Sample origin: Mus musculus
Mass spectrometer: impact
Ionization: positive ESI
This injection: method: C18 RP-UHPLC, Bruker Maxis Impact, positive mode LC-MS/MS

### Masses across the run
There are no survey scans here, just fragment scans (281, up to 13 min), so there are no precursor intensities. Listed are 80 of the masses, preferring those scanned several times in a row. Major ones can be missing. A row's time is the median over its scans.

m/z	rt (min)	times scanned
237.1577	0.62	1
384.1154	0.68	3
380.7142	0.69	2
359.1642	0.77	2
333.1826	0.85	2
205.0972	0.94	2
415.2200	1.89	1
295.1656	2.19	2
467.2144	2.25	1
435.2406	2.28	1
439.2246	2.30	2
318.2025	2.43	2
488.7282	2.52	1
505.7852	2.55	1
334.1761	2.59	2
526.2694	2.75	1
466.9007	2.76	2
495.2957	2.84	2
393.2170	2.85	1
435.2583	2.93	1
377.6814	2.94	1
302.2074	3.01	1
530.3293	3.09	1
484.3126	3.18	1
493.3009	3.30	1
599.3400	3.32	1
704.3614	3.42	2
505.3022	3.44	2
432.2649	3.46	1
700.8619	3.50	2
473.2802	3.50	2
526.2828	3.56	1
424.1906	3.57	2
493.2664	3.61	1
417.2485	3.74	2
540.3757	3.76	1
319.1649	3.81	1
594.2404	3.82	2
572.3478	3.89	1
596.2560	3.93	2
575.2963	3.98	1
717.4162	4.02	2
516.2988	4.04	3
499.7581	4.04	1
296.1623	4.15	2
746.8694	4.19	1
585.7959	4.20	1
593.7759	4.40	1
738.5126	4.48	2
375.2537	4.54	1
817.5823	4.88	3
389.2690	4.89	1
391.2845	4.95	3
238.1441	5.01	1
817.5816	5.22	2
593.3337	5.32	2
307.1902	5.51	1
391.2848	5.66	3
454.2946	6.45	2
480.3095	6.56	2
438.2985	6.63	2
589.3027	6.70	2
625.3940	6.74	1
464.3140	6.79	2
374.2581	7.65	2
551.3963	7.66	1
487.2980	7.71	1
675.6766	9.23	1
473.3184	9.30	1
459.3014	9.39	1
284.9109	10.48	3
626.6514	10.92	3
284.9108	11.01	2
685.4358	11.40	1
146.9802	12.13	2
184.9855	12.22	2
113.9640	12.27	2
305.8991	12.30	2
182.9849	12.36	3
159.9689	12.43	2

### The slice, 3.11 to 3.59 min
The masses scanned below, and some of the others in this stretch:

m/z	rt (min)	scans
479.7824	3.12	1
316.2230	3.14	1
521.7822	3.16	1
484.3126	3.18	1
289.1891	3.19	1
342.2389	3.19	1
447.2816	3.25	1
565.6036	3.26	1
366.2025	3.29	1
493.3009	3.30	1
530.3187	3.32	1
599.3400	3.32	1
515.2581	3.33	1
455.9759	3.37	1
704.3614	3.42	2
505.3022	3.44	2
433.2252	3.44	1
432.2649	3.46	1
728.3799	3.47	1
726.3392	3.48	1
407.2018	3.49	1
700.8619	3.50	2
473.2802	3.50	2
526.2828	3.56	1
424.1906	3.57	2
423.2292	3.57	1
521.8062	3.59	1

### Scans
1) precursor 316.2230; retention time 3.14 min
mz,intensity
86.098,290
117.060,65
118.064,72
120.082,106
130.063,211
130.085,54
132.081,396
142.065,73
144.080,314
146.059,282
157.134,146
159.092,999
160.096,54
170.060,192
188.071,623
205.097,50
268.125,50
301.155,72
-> Best ion formula, uncertain: C15H30N3O4+. This scan alone may not settle the call. Confidence 0.81.
Peak assignments:
  170.060 C11H8NO+
  159.092 C10H11N2+
  157.134 C8H17N2O+
  144.080 C10H10N+
  142.065 C10H8N+
  132.081 C9H10N+
  118.064 C8H8N+

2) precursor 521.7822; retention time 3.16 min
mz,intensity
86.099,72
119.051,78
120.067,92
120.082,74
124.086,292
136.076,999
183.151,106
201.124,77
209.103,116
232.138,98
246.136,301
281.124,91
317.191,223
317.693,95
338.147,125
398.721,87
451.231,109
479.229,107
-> By mass alone: 136.076 C8H10NO+, 124.086 C6H10N3+. Possible markers: 136.076 (tyrosine immonium).

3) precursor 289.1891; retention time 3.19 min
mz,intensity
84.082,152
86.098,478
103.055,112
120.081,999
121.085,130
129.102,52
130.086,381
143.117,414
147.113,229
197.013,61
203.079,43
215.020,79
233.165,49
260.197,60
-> By mass alone: 120.081 C8H10N+. Possible markers: 120.081 (phenylalanine immonium).

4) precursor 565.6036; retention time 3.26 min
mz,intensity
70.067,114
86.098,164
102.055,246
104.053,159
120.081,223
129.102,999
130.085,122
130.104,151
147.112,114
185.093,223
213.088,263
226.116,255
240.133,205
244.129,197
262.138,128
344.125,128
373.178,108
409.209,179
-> By mass alone: 120.081 C8H10N+, 102.055 C4H8NO2+. Possible markers: 120.081 (phenylalanine immonium).

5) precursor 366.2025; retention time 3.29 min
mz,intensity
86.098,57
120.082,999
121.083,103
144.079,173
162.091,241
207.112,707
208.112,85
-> C18H28N3O5+; most likely C18H27N3O5 as [M+H]+. No structure assigned. Confidence 1.00. Class: Polypeptides.
Peak assignments:
  208.112 C15H14N+
  207.112 C11H15N2O2+
  162.091 C10H12NO+
  120.082 C8H10N+
Structure candidates for C18H27N3O5 [M+H]+, most likely first:
  Ser-Phe-Leu, CC(C)CC(NC(=O)C(Cc1ccccc1)NC(=O)C(N)CO)C(=O)O 0.23
  Ser-Phe-Ile, CCC(C)C(NC(=O)C(Cc1ccccc1)NC(=O)C(N)CO)C(=O)O 0.15
  other 0.62

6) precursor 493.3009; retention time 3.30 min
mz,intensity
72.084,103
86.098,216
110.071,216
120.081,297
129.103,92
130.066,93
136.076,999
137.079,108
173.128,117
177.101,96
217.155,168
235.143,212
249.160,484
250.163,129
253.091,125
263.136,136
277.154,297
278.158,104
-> Best ion formula, uncertain: C25H41N4O6+. This ion alone may not settle the call. Confidence 0.60.
Peak assignments:
  277.154 C15H21N2O3+
  263.136 C9H19N4O5+
  249.160 C14H21N2O2+
  235.143 C13H19N2O2+
  217.155 C10H21N2O3+
  177.101 C10H13N2O+
  173.128 C8H17N2O2+
  136.076 C8H10NO+
  130.066 C9H8N+
  129.103 C6H13N2O+
  120.081 C8H10N+
  110.071 C5H8N3+

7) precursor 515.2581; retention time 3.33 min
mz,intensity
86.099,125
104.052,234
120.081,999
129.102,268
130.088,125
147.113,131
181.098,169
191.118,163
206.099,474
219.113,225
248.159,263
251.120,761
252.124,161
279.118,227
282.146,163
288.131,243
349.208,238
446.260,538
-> By mass alone: 147.113 C6H15N2O2+, 129.102 C6H13N2O+, 120.081 C8H10N+. Possible markers: 120.081 (phenylalanine immonium).

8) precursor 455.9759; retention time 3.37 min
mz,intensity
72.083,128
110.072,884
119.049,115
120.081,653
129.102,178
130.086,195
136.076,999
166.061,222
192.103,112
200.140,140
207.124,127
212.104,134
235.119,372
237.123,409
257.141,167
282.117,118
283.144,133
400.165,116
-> By mass alone: 136.076 C8H10NO+, 120.081 C8H10N+. Possible markers: 136.076 (tyrosine immonium), 120.081 (phenylalanine immonium).

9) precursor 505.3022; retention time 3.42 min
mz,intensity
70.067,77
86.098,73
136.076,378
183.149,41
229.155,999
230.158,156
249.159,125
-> [M+H]+ of C26H40N4O6; a weak lead is CCC(C)C(NC(=O)C1CCCN1C(=O)C(NC(=O)C(N)Cc1ccc(O)cc1)C(C)CC)C(=O)O or something close to it. Confidence 0.53.
Peak assignments:
  249.159 C14H21N2O2+
  229.155 C11H21N2O3+
  183.149 C10H19N2O+
  136.076 C8H10NO+

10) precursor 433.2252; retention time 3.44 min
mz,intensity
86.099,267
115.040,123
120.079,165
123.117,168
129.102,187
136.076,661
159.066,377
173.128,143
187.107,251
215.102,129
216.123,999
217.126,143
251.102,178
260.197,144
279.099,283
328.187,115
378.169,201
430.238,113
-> By mass alone: 136.076 C8H10NO+, 123.117 C9H15+. Possible markers: 136.076 (tyrosine immonium).

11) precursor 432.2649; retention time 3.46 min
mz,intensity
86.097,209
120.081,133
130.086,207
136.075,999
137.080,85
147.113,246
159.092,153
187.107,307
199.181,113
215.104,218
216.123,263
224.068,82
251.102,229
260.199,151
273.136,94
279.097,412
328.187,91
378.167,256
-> By mass alone: 130.086 C6H12NO2+, 120.081 C8H10N+.

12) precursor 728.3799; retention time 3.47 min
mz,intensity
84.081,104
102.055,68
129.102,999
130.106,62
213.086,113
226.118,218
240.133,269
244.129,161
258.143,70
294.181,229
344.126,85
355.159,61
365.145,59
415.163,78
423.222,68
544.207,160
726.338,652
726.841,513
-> By mass alone: 129.102 C6H13N2O+, 102.055 C4H8NO2+, 84.081 C5H10N+.

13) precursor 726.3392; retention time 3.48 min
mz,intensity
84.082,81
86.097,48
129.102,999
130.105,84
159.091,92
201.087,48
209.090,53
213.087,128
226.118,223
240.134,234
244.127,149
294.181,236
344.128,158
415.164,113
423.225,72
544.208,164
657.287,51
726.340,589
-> By mass alone: 159.091 C10H11N2+, 129.102 C6H13N2O+.

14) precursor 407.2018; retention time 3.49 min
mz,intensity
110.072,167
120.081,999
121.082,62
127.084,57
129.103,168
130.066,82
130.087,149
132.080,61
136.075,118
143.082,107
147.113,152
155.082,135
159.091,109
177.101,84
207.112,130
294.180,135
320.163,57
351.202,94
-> By mass alone: 159.091 C10H11N2+, 132.080 C9H10N+, 130.087 C6H12NO2+, 130.066 C9H8N+, 129.103 C6H13N2O+, 120.081 C8H10N+. Possible markers: 120.081 (phenylalanine immonium).

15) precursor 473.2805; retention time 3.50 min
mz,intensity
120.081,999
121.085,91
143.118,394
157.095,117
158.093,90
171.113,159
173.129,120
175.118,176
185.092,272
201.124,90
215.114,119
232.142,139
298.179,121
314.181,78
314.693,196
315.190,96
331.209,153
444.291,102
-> C22H41N4O5S+; most likely C22H40N4O5S as [M+H]+. No structure assigned. This scan alone may not settle the call. Confidence 0.75.
Peak assignments:
  315.190 C19H27N2S+
  215.114 C8H15N4O3+
  201.124 C9H17N2O3+
  185.092 C8H13N2O3+
  173.129 C8H17N2O2+
  171.113 C8H15N2O2+
  143.118 C7H15N2O+
  120.081 C8H10N+

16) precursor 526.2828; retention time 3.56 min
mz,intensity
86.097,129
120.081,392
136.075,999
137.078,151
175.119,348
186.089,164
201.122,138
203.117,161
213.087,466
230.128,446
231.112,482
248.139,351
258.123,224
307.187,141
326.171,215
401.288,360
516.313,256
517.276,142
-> By mass alone: 120.081 C8H10N+, 86.097 C5H12N+. Possible markers: 120.081 (phenylalanine immonium).

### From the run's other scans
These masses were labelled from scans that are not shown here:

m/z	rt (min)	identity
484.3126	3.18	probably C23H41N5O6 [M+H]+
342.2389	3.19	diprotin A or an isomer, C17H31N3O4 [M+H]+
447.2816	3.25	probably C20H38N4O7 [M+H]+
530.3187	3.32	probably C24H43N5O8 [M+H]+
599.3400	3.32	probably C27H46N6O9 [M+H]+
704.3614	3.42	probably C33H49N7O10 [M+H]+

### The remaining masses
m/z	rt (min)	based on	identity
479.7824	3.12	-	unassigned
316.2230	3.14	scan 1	tentatively C15H30N3O4+
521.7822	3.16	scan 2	unassigned
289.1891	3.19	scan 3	unassigned
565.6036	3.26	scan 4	unassigned
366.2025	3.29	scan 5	probably C18H27N3O5 [M+H]+
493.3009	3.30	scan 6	tentatively C25H41N4O6+
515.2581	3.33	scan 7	unassigned
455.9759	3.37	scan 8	unassigned
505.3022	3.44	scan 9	tentatively CCC(C)C(NC(=O)C1CCCN1C(=O)C(NC(=O)C(N)Cc1ccc(O)cc1)C(C)CC)C(=O)O or an isomer, C26H40N4O6 [M+H]+
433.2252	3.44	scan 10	unassigned
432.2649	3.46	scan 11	unassigned
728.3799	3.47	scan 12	unassigned
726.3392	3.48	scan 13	unassigned
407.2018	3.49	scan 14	unassigned
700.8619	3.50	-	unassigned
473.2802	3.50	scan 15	probably C22H40N4O5S [M+H]+
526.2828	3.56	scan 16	unassigned
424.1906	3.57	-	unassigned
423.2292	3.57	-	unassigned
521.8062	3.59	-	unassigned